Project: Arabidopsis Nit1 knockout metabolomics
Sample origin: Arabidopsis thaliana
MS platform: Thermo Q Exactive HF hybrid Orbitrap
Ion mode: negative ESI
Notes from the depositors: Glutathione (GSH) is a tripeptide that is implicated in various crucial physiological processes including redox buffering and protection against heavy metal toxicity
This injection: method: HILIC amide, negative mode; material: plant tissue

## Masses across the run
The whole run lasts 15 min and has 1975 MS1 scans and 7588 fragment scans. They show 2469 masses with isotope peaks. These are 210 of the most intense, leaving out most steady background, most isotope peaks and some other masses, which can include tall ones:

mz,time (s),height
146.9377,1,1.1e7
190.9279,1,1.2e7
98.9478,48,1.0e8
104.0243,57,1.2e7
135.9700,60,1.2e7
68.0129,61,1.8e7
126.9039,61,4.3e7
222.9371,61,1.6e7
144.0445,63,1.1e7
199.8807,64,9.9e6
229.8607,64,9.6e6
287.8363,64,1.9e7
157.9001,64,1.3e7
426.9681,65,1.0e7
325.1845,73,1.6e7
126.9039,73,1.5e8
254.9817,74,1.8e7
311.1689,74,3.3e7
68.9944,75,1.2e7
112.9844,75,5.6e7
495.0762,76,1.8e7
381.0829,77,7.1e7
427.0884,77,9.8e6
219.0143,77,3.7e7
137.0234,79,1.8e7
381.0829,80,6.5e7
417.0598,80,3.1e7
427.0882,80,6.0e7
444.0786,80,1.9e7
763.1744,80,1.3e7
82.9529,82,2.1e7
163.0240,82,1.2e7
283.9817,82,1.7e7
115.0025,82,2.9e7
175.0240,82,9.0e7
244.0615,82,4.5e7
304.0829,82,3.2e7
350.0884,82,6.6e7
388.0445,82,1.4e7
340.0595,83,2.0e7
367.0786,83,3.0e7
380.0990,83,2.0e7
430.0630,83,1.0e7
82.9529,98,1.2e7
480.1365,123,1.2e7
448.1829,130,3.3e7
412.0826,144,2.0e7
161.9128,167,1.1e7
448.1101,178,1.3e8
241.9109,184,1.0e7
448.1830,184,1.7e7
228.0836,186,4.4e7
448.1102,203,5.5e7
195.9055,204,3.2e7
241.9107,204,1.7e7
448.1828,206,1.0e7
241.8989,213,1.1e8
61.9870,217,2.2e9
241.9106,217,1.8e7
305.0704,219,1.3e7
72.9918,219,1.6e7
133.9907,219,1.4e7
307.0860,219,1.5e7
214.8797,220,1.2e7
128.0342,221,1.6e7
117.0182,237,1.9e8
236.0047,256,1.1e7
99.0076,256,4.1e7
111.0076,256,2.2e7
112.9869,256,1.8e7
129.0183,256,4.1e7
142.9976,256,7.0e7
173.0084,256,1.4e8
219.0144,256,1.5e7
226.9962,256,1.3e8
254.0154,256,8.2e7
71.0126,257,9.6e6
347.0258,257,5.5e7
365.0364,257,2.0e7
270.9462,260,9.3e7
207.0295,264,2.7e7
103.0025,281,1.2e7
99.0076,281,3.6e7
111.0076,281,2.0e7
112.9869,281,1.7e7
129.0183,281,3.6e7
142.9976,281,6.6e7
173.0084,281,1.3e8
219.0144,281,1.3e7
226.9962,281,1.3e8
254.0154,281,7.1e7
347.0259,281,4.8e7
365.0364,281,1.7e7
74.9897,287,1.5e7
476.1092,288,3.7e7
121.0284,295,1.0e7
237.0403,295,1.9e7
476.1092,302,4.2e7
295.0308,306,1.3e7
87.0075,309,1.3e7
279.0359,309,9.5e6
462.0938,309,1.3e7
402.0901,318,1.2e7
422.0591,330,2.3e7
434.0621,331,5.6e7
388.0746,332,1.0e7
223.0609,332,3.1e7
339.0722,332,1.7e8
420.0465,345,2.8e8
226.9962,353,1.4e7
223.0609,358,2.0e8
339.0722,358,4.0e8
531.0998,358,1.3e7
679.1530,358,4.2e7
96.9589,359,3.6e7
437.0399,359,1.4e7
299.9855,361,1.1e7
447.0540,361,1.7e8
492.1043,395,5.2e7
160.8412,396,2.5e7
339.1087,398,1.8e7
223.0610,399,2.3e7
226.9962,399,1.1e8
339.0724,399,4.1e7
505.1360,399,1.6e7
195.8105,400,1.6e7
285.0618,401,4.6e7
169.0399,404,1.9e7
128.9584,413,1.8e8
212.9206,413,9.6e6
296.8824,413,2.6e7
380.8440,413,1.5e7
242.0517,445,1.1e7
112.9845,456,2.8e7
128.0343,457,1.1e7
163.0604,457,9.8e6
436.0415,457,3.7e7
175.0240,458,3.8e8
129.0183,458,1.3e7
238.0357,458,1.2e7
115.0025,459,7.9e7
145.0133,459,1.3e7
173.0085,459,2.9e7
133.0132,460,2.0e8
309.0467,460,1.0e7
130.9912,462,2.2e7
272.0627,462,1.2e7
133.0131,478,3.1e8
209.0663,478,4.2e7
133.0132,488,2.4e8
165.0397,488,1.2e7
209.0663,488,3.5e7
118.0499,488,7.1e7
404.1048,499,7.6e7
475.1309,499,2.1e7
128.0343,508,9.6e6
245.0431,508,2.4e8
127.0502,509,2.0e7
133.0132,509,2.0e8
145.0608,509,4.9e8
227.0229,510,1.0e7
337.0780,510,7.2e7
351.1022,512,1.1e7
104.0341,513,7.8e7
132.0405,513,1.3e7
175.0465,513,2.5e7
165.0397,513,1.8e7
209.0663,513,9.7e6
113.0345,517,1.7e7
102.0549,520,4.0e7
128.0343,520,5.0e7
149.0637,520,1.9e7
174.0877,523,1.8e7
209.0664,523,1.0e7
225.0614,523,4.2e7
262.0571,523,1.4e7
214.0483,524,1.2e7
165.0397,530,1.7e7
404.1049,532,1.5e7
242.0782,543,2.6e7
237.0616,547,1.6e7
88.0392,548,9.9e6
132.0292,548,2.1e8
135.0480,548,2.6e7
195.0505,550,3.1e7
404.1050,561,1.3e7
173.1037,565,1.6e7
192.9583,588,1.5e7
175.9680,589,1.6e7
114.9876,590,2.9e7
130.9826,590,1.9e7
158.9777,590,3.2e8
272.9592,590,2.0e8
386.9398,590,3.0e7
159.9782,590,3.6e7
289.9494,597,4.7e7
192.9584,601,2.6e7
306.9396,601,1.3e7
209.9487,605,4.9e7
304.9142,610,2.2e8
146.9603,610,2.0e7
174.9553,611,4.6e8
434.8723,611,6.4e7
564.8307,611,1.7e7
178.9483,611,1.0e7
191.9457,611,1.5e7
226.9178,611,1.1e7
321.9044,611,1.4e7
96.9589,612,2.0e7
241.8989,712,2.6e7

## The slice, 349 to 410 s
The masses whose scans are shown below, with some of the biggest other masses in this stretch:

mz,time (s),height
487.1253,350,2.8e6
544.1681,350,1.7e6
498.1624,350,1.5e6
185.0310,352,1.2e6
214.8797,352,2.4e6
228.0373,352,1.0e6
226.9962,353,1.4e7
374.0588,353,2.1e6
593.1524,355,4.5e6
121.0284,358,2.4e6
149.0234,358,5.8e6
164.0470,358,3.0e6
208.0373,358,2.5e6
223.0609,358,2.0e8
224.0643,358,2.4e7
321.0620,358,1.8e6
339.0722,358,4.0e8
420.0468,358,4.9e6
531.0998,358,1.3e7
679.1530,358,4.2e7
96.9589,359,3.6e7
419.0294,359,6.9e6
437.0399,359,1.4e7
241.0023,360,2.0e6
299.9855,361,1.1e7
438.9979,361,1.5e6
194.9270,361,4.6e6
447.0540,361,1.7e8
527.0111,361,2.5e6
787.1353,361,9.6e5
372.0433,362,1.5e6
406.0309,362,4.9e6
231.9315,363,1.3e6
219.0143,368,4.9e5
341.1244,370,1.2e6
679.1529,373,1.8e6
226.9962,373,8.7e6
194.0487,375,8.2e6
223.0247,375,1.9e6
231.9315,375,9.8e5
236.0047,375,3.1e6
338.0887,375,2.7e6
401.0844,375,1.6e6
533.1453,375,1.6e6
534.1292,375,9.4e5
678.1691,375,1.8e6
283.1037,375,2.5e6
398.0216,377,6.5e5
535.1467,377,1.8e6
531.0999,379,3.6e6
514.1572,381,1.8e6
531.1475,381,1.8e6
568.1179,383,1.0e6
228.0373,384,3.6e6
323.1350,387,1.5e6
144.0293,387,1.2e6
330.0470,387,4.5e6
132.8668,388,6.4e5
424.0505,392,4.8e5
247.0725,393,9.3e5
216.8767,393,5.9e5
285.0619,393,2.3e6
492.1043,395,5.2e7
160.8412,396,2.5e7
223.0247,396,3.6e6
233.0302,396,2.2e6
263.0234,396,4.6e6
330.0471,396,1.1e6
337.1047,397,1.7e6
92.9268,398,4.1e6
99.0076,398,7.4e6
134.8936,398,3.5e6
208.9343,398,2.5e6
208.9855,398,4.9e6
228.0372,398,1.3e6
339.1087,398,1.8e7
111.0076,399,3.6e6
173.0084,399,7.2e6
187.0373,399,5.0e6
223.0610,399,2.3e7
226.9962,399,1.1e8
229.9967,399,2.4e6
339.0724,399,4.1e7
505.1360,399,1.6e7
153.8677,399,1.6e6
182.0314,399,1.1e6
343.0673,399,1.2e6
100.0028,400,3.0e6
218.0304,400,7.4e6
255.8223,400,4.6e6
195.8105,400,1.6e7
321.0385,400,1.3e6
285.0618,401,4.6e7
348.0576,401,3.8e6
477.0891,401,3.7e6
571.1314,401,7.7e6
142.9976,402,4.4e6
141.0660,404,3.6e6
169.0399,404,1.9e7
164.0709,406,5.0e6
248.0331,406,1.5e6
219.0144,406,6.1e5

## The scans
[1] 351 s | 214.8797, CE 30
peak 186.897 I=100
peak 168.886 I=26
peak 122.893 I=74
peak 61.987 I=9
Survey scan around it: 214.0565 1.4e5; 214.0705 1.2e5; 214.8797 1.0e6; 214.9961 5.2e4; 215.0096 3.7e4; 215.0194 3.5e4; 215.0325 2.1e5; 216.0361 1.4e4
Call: Likely inorganic or metal-containing ion. (p = 0.80)

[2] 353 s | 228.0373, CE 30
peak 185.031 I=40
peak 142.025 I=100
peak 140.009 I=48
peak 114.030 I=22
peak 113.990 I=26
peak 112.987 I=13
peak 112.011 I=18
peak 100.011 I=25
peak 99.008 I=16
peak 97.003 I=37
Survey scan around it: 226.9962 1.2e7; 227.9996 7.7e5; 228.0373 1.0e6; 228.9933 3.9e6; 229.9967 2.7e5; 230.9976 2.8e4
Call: Tentative composition C6H6N5O5-. (p = 0.71).
Peak formulas, by exact mass:
- 97.003 C3HN2O2-
- 114.030 C3H4N3O2-
- 140.009 C4H2N3O3- (C2H4N2O2 lost)
- 142.025 C4H4N3O3- (C2H2N2O2 lost)
- 185.031 C5H5N4O4- (HNCO lost)

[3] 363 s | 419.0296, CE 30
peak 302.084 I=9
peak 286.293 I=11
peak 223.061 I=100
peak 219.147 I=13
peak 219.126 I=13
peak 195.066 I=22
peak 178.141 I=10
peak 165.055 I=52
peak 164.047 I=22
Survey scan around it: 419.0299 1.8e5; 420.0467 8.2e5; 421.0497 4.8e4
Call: C15H15O12S-; most likely C15H16O12S as [M-H]-. No structure assigned. (p = 0.91). Class: Cinnamic acids and derivatives. This scan alone may not settle the call.
Peak formulas, by exact mass:
- 164.047 C9H8O3-•
- 165.055 C9H9O3-
- 223.061 C11H11O5-

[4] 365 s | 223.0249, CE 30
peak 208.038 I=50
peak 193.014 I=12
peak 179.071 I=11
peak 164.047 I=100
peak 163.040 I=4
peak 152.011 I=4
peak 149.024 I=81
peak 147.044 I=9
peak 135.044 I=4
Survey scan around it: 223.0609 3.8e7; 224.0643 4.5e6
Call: C10H7O6-; most likely C10H8O6 as [M-H]-. No structure assigned. Some main peaks are unassigned, so the spectrum may be mixed. The spectrum may be mixed.

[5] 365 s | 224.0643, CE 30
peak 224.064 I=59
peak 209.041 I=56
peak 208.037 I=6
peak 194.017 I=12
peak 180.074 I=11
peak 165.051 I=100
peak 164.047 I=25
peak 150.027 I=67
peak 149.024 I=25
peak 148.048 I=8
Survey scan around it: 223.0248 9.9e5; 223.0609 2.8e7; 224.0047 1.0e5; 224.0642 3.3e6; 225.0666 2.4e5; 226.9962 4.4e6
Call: Composition C11H11O5-; not identified further. The selected precursor is its M+1 isotope peak.

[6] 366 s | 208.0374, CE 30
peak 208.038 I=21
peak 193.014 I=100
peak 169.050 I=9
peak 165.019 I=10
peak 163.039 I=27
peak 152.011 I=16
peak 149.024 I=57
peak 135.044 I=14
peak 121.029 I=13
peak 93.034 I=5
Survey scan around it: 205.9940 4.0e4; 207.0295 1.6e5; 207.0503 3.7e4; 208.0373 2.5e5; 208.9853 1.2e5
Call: Ranked ion formulas (unconfirmed): C6H11NO5P- 0.19.

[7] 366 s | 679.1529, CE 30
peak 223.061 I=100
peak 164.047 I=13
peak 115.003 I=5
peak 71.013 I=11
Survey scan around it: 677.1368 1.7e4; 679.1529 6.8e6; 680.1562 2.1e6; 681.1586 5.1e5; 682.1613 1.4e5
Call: Composition C30H31O18-; not identified further.

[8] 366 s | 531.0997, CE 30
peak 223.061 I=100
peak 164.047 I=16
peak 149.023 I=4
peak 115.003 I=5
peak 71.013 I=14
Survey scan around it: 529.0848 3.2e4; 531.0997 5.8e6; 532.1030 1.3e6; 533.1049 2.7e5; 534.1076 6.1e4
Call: Ranked ion formulas (unconfirmed): C22H27O11S2- 0.14.

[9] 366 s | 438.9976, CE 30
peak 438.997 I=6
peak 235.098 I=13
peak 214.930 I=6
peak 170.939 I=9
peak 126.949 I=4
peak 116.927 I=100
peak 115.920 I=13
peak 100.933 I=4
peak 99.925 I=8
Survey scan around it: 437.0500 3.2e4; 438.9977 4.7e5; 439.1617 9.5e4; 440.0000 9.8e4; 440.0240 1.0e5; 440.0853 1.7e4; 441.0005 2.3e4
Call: Likely inorganic or metal-containing ion. (p = 0.80)

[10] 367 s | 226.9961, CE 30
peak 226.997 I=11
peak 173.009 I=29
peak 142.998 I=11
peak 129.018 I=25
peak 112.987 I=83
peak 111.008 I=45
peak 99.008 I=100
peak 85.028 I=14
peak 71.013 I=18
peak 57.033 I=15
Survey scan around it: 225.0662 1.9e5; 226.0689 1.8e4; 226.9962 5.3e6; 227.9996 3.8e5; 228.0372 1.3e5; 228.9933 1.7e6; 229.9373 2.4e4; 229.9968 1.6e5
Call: C6H8ClO7-; most likely C6H9ClO7 as [M-H]-. No structure assigned. (p = 0.81).
Chance of each structure:
- O=C1OC(C(O)CO)C2(O)OC12O as [M+Cl]- 0.08
- 5-[(1S)-1,2-dihydroxyethyl]-4-hydroperoxyoxolane-2,3-dione, O=C1OC(C(O)CO)C(OO)C1=O as [M+Cl]- 0.07
- 5-[(1S)-1,2-dihydroxyethyl]-3,3-dihydroxyoxolane-2,4-dione, O=C1OC(C(O)CO)C(=O)C1(O)O as [M+Cl]- 0.06
- O=C(O)C(O)C(O)C(Cl)C(O)C(=O)O as [M-H]- (in silico) 0.04
- something else 0.75
Peak formulas, by exact mass:
- 57.033 C3H5O-
- 71.013 C3H3O2-
- 85.028 C4H5O2-
- 99.008 C4H3O3-
- 111.008 C5H3O3-
- 112.987 C4HO4-
- 129.018 C5H5O4- (CH3ClO3 lost)
- 142.998 C5H3O5-
- 173.009 C6H5O6-
- 226.997 precursor

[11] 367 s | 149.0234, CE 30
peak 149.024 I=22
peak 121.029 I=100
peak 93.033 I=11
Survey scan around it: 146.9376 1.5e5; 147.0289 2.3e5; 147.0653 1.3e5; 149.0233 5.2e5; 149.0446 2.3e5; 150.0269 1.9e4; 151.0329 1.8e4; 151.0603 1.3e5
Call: Tentative composition C8H5O3-. (p = 0.82).
Peak formulas, by exact mass:
- 93.033 C6H5O- (C2O2 lost)
- 121.029 C7H5O2- (CO lost)
- 149.024 precursor

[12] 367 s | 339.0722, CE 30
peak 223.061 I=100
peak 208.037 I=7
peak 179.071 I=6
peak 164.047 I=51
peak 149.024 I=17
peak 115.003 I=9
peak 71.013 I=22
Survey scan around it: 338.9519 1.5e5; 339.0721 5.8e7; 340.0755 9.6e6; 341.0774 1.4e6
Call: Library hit: Sinapoyl malate; C15H16O9; [M-H]-; COc1cc(C=CC(=O)OC(CC(=O)O)C(=O)O)cc(OC)c1O. Belongs to Phenylpropanoids and polyketides / Cinnamic acids and derivatives.
Peak formulas, by exact mass:
- 71.013 C3H3O2-
- 115.003 C4H3O4- (piece *C(CC(=O)O)C(=O)O)
- 149.024 C8H5O3-
- 164.047 C9H8O3-•
- 179.071 C10H11O3- (piece *C=Cc1cc(OC)c(O)c(OC)c1)

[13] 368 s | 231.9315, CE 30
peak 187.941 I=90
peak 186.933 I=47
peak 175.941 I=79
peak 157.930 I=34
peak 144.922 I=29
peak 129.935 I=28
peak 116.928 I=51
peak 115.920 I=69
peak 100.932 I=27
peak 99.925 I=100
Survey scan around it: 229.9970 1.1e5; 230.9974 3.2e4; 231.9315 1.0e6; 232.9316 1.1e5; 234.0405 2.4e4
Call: Likely inorganic or metal-containing ion. (p = 0.80)

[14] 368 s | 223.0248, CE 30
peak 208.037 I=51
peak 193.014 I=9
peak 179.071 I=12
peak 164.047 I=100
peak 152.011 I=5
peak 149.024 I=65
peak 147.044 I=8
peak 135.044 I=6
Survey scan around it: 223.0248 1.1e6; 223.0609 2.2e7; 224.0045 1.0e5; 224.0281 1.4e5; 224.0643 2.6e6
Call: C10H7O6-; most likely C10H8O6 as [M-H]-. No structure assigned. Some main peaks are unassigned, so the spectrum may be mixed. The spectrum may be mixed.

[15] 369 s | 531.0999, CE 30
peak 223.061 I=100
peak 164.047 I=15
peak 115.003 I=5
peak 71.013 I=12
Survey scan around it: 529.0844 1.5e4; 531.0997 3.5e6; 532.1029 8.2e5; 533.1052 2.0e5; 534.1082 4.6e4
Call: Not annotated.

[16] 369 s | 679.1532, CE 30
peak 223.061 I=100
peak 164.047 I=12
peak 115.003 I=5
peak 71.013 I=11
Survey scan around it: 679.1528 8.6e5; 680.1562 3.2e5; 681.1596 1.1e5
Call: Composition C30H31O18-; not identified further.

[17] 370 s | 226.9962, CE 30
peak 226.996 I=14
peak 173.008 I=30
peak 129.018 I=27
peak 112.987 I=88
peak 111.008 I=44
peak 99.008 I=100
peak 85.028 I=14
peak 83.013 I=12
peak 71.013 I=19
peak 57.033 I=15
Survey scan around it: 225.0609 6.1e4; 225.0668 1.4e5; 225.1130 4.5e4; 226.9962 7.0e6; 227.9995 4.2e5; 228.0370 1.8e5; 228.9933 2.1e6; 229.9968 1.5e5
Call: C6H8ClO7-; most likely C6H9ClO7 as [M-H]-. No structure assigned. (p = 0.81).
Chance of each structure:
- O=C1OC(C(O)CO)C2(O)OC12O as [M+Cl]- 0.08
- 5-[(1S)-1,2-dihydroxyethyl]-4-hydroperoxyoxolane-2,3-dione, O=C1OC(C(O)CO)C(OO)C1=O as [M+Cl]- 0.07
- 5-[(1S)-1,2-dihydroxyethyl]-3,3-dihydroxyoxolane-2,4-dione, O=C1OC(C(O)CO)C(=O)C1(O)O as [M+Cl]- 0.06
- O=C(O)C(O)C(O)C(Cl)C(O)C(=O)O as [M-H]- (in silico) 0.04
- something else 0.75
Peak formulas, by exact mass:
- 57.033 C3H5O-
- 71.013 C3H3O2-
- 83.013 C4H3O2-
- 85.028 C4H5O2-
- 99.008 C4H3O3-
- 111.008 C5H3O3-
- 112.987 C4HO4-
- 129.018 C5H5O4- (CH3ClO3 lost)
- 173.008 C6H5O6-
- 226.996 precursor

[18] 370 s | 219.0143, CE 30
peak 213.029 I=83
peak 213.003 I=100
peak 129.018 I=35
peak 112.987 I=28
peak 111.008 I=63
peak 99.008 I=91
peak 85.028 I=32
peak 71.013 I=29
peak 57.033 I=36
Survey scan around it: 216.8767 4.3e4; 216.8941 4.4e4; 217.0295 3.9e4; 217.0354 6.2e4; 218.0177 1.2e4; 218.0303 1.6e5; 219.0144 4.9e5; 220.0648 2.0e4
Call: Composition C7H7O8-; not identified further. (p = 0.99).
Peak formulas, by exact mass:
- 57.033 C3H5O-
- 71.013 C3H3O2-
- 85.028 C4H5O2-
- 99.008 C4H3O3-
- 111.008 C5H3O3-
- 112.987 C4HO4-
- 129.018 C5H5O4- (C2H2O4 lost)

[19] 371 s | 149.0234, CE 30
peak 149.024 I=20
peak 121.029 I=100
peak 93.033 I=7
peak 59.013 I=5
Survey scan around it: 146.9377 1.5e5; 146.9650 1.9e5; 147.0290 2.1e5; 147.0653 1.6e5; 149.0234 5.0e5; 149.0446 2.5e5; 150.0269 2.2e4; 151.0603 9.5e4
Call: Appears at about the same time as scan 12, whose fragments include this mass, so it may be a piece formed before the scan. Going by this scan only: Tentative composition C8H5O3-. This scan alone may not settle the call. (p = 0.75).
Peak formulas, by exact mass:
- 93.033 C6H5O- (C2O2 lost)
- 121.029 C7H5O2- (CO lost)
- 149.024 precursor

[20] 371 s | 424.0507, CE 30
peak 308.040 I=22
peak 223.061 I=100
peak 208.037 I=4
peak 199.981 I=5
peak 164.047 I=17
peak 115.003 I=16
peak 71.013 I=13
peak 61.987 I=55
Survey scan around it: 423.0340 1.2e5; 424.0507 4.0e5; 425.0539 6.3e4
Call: Unknown.

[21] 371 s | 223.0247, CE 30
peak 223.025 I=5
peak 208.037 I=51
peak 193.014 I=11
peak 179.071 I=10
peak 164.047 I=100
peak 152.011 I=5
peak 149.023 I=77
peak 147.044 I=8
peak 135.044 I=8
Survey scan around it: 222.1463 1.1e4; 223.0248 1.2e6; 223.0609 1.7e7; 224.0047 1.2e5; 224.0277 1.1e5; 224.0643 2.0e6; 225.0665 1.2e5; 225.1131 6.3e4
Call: C10H7O6-; most likely C10H8O6 as [M-H]-. No structure assigned. Some main peaks are unassigned, so the spectrum may be mixed. The spectrum may be mixed.

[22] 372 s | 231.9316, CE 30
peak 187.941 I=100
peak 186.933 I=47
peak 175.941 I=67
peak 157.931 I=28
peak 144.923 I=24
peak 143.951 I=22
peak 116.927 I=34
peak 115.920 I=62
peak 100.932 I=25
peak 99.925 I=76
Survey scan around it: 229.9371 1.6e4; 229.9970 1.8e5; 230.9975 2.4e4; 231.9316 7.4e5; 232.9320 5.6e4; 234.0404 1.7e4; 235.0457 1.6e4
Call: Likely inorganic or metal-containing ion. (p = 0.80)

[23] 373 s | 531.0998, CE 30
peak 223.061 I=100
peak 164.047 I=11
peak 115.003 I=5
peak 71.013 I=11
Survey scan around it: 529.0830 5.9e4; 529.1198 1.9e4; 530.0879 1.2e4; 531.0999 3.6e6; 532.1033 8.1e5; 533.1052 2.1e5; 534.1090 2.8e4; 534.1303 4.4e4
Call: Ranked ion formulas (unconfirmed): C22H27O11S2- 0.14.

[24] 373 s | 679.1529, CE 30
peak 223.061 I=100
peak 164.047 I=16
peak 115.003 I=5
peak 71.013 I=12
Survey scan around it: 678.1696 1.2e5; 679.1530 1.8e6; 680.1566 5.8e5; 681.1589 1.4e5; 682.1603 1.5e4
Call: Composition C30H31O18-; not identified further.

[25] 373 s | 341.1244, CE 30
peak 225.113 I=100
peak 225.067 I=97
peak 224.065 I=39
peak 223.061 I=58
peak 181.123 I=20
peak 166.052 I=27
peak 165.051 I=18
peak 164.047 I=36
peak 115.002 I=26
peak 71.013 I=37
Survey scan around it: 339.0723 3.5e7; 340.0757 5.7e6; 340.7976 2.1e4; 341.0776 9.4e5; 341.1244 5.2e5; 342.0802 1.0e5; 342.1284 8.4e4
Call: C16H21O8-; most likely C16H22O8 as [M-H]-. No structure assigned. (p = 0.79) The spectrum may be mixed.
Peak formulas, by exact mass:
- 71.013 C3H3O2-
- 115.002 C4H3O4-
- 164.047 C9H8O3-•
- 181.123 C11H17O2-
- 223.061 C11H11O5-
- 225.113 C12H17O4-

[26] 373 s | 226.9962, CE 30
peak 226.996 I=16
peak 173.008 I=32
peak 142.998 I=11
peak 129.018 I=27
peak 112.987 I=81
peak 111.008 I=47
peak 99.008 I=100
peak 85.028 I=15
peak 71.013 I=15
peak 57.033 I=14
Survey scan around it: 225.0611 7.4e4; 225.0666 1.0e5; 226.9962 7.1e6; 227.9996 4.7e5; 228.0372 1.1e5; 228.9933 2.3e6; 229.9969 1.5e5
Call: C6H8ClO7-; most likely C6H9ClO7 as [M-H]-. No structure assigned. (p = 0.81).
Chance of each structure:
- O=C1OC(C(O)CO)C2(O)OC12O as [M+Cl]- 0.08
- 5-[(1S)-1,2-dihydroxyethyl]-4-hydroperoxyoxolane-2,3-dione, O=C1OC(C(O)CO)C(OO)C1=O as [M+Cl]- 0.07
- 5-[(1S)-1,2-dihydroxyethyl]-3,3-dihydroxyoxolane-2,4-dione, O=C1OC(C(O)CO)C(=O)C1(O)O as [M+Cl]- 0.06
- O=C(O)C(O)C(O)C(Cl)C(O)C(=O)O as [M-H]- (in silico) 0.04
- something else 0.75
Peak formulas, by exact mass:
- 57.033 C3H5O-
- 71.013 C3H3O2-
- 85.028 C4H5O2-
- 99.008 C4H3O3-
- 111.008 C5H3O3-
- 112.987 C4HO4-
- 129.018 C5H5O4- (CH3ClO3 lost)
- 142.998 C5H3O5-
- 173.008 C6H5O6-
- 226.996 precursor

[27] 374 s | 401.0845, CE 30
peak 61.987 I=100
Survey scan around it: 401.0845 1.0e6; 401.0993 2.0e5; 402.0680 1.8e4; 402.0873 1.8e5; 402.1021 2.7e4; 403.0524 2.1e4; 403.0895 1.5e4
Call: Ranked ion formulas (unconfirmed): C16H21N2O6S2- 0.21.

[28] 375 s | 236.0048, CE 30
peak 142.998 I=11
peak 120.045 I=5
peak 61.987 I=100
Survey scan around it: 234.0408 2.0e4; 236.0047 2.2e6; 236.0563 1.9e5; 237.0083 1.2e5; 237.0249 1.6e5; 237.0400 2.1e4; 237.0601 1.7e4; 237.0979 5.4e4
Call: Ranked ion formulas (unconfirmed): C6H6NO9- 0.64; C7H10NO4S2- 0.36.

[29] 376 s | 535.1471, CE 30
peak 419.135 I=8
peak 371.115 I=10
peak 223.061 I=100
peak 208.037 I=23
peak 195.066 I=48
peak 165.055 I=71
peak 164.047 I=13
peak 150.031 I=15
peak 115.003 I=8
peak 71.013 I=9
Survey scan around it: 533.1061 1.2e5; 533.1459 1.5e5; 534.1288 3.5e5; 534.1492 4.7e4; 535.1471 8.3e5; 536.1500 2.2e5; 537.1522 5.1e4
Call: Composition C25H27O13-; not identified further.

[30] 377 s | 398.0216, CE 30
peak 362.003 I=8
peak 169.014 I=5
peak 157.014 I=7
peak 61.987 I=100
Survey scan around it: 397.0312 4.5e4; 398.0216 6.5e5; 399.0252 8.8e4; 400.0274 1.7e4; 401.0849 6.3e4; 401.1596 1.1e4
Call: Ranked ion formulas (unconfirmed): C15H14NO8P2- 0.30; C14H13N3O7PS- 0.18.

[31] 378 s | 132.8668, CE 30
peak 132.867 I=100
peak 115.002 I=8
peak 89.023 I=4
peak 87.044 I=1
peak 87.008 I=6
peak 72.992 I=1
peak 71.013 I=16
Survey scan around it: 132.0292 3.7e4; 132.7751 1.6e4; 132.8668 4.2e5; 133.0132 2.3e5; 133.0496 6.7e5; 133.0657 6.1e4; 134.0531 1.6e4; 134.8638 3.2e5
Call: Unassigned. The spectrum may be mixed.

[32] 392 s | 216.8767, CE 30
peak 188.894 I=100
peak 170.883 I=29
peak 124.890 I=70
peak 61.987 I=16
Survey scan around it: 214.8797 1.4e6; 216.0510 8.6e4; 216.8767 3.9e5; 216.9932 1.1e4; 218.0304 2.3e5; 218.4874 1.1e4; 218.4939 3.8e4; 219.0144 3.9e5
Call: Likely inorganic or metal-containing ion. (p = 0.80)

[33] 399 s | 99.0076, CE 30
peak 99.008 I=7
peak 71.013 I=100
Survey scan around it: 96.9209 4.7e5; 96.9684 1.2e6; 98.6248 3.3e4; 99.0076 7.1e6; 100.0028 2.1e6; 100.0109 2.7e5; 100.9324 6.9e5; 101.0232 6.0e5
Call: Neutral losses: CO to 71.013.

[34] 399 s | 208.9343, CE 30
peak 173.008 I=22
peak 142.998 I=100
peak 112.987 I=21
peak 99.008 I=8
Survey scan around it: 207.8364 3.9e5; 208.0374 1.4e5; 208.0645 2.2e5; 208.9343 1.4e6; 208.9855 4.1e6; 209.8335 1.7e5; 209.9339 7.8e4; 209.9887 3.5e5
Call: No confident match or formula. The spectrum may be mixed.

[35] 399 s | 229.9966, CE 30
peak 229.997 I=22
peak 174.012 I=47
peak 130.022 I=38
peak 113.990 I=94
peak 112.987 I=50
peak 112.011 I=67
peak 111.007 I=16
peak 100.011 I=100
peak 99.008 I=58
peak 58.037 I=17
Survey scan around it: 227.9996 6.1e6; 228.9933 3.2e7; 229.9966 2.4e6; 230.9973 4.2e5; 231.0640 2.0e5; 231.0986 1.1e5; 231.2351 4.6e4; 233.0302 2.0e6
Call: Unknown.

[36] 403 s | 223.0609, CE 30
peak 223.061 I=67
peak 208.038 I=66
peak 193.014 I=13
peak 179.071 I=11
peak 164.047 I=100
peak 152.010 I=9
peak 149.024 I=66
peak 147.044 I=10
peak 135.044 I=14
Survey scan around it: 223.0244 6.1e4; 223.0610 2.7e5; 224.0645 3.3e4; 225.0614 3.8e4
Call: C11H12O5, seen as [M-H]-. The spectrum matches Sinapic acid, COc1cc(C=CC(=O)O)cc(OC)c1O (MSI level 2). Isomers are not excluded. Belongs to Phenylpropanoids and polyketides > Cinnamic acids and derivatives.
Peak formulas, by exact mass:
- 135.044 C8H7O2- (C3H4O3 lost)
- 149.024 C8H5O3- (C3H6O2 lost)
- 164.047 C9H8O3-•
- 179.071 C10H11O3- (CO2 lost)
- 193.014 C9H5O5- (C2H6 lost)
- 223.061 precursor

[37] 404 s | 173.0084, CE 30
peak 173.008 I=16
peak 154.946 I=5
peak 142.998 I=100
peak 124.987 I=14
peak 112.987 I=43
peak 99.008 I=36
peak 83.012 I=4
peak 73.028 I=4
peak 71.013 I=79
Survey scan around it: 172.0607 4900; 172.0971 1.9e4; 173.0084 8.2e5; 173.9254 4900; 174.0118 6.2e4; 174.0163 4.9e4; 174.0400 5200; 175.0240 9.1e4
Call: [M-H]- of Dehydroascorbic acid (C6H6O6); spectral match. O=C1OC(C(O)CO)C(=O)C1=O A positional isomer or stereoisomer could give the same spectrum. Class: Lactones.
Peak formulas, by exact mass:
- 71.013 C3H3O2-
- 73.028 C3H5O2- (C3O4 lost)
- 83.012 C4H3O2- (C2H2O4 lost)
- 99.008 C4H3O3- (C2H2O3 lost)
- 112.987 C4HO4- (piece *C1OC(=O)C(=O)C1=O)
- 142.998 C5H3O5- (CH2O lost)
- 173.008 precursor

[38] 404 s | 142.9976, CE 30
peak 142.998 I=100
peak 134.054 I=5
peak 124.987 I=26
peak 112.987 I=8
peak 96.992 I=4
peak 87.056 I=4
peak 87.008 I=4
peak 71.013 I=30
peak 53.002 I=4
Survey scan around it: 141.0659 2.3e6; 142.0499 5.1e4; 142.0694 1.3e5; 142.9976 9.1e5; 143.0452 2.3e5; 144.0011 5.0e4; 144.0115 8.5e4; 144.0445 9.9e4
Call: Composition C5H3O5-; not identified further. (p = 0.91).
Peak formulas, by exact mass:
- 53.002 C3HO- (C2H2O4 lost)
- 71.013 C3H3O2- (C2O3 lost)
- 87.008 C3H3O3- (C2O2 lost)
- 96.992 C4HO3- (CH2O2 lost)
- 112.987 C4HO4- (CH2O lost)
- 142.998 precursor

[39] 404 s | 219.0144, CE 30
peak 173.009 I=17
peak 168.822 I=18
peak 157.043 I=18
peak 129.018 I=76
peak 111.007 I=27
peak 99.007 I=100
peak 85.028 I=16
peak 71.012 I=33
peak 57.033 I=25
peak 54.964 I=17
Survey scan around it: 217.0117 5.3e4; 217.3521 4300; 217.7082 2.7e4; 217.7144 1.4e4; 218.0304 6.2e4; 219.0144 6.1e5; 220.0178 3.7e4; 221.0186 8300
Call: Tentative composition C7H7O8-. (p = 0.66).
Peak formulas, by exact mass:
- 57.033 C3H5O-
- 71.012 C3H3O2-
- 85.028 C4H5O2-
- 99.007 C4H3O3-
- 111.007 C5H3O3-
- 129.018 C5H5O4- (C2H2O4 lost)

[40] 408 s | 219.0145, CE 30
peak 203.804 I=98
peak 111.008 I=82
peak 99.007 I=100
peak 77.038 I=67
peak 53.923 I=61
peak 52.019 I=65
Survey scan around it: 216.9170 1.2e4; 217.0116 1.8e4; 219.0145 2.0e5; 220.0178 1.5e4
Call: Composition C7H7O8-; not identified further. (p = 0.99).
Peak formulas, by exact mass:
- 99.007 C4H3O3-
- 111.008 C5H3O3-

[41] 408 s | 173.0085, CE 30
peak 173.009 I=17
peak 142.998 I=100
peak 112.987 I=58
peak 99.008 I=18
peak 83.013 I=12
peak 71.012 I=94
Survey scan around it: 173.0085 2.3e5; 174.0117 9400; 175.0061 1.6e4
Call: Neutral formula C6H6O6 ([M-H]-); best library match Dehydroascorbic acid, SMILES O=C1OC(C(O)CO)C(=O)C1=O. No standard was run, so an isomer is possible. Belongs to Organoheterocyclic compounds > Lactones.
Peak formulas, by exact mass:
- 71.012 C3H3O2-
- 83.013 C4H3O2- (C2H2O4 lost)
- 99.008 C4H3O3- (C2H2O3 lost)
- 112.987 C4HO4- (piece *C1OC(=O)C(=O)C1=O)
- 142.998 C5H3O5- (CH2O lost)
- 173.009 precursor

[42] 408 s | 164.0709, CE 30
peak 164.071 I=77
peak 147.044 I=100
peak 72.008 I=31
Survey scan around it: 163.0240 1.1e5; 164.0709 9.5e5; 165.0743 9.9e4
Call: [M-H]- of C9H11NO2: Phenylalanine, NC(Cc1ccccc1)C(=O)O. (p = 0.97). Class: Carboxylic acids and derivatives.
Chance of each structure for C9H11NO2 [M-H]-:
- Phenylalanine, NC(Cc1ccccc1)C(=O)O 0.97
- something else 0.03
Peak formulas, by exact mass:
- 72.008 C2H2NO2- (C7H8 lost)
- 147.044 C9H7O2- (NH3 lost)
- 164.071 precursor

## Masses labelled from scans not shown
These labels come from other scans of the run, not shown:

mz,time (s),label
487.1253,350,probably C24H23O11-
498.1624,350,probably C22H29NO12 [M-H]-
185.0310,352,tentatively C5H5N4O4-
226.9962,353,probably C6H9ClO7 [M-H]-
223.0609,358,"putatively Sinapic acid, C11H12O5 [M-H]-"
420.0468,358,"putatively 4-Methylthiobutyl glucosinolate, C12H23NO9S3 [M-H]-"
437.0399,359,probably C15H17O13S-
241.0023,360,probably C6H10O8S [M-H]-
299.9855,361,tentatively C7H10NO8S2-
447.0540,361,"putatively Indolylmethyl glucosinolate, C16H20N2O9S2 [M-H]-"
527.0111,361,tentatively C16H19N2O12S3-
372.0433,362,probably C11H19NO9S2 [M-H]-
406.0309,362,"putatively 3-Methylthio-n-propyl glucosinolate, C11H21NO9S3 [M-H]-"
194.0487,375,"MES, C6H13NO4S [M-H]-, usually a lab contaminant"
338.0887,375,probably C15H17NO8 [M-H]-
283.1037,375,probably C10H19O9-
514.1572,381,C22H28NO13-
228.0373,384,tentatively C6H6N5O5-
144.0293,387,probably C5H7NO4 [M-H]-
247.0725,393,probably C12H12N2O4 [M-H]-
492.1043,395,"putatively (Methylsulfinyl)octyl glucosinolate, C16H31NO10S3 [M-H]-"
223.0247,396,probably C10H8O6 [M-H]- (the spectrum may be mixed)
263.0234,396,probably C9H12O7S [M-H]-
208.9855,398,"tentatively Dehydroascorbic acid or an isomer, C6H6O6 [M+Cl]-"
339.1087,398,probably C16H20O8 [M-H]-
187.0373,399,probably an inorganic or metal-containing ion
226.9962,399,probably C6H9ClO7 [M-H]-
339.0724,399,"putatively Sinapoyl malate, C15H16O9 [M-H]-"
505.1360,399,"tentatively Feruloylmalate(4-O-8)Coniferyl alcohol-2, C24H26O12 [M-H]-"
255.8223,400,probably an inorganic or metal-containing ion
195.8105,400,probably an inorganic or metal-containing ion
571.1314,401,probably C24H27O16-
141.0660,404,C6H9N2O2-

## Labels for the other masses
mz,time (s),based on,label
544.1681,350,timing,probably [M+HCOO]- of the molecule that gives 498.1624 (C22H29NO12)
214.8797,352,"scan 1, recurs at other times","probably an inorganic or metal-containing ion (perhaps background, or a peak's tail)"
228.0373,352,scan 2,tentatively C6H6N5O5-
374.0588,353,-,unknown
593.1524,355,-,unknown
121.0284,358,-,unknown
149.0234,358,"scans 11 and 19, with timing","C8H5O3-, probably an in-source fragment of the molecule that gives 339.0722 (putatively Sinapoyl malate)"
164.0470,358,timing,probably an in-source fragment of the molecule that gives 339.0722 (putatively Sinapoyl malate)
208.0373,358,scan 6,unknown
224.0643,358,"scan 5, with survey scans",probably an isotope peak of 223.0609
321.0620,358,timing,probably [M-H-H2O]- of the molecule that gives 339.0722 (putatively Sinapoyl malate)
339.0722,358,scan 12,"putatively Sinapoyl malate, C15H16O9 [M-H]-"
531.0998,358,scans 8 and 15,unknown
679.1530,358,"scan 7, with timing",probably [2M-H]- of the molecule that gives 339.0722 (putatively Sinapoyl malate)
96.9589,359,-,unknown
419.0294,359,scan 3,probably C15H16O12S [M-H]-
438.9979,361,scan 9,probably an inorganic or metal-containing ion
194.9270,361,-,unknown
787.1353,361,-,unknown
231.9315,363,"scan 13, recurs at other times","probably an inorganic or metal-containing ion (perhaps background, or a peak's tail)"
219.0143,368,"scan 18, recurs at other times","C7H7O8- (perhaps background, or a peak's tail)"
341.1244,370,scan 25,probably C16H22O8 [M-H]- (the spectrum may be mixed)
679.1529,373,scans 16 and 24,probably C30H31O18-
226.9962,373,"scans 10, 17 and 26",probably C6H9ClO7 [M-H]-
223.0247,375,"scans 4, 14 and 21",probably C10H8O6 [M-H]- (the spectrum may be mixed)
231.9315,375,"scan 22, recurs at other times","probably an inorganic or metal-containing ion (perhaps background, or a peak's tail)"
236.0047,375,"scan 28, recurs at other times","unknown (perhaps background, or a peak's tail)"
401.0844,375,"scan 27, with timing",probably [M+NO3]- of the molecule that gives 338.0887 (C15H17NO8)
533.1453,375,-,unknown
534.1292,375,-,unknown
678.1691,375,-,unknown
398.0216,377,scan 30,unknown
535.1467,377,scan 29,probably C25H27O13-
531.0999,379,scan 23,unknown
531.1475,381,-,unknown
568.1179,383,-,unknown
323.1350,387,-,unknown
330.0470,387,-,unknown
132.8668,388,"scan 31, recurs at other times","unknown (perhaps background, or a peak's tail)"
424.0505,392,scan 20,unknown
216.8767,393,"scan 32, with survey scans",probably an isotope peak of 214.8797
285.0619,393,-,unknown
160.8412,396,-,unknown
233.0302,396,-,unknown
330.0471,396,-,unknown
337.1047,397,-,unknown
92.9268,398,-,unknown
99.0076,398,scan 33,unknown
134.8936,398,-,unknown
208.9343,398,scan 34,unknown
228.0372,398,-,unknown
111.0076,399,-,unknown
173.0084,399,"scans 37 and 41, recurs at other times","putatively Dehydroascorbic acid, C6H6O6 [M-H]- (perhaps background, or a peak's tail)"
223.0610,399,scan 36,"putatively Sinapic acid, C11H12O5 [M-H]-"
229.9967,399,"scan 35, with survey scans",probably an isotope peak of 226.9962
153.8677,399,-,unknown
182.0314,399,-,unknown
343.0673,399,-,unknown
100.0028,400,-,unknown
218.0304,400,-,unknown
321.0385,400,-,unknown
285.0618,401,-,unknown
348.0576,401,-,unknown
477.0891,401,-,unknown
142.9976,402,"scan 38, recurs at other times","C5H3O5- (perhaps background, or a peak's tail)"
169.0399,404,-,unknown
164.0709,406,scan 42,"Phenylalanine, C9H11NO2 [M-H]-"
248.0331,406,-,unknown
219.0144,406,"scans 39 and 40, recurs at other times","tentatively C7H7O8- (perhaps background, or a peak's tail)"

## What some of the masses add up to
- At 350 s, 2 masses probably come from one molecule, C22H29NO12: 498.1624 [M-H]- and 544.1681 [M+HCOO]-.
- At 358 s, 5 masses probably come from one molecule, putatively Sinapoyl malate (C15H16O9): 339.0722 [M-H]-, 321.0620 [M-H-H2O]-, 679.1530 [2M-H]-, 149.0234 fragment and 164.0470 fragment.
- At 375 s, 2 masses probably come from one molecule, C15H17NO8: 338.0887 [M-H]- and 401.0844 [M+NO3]-.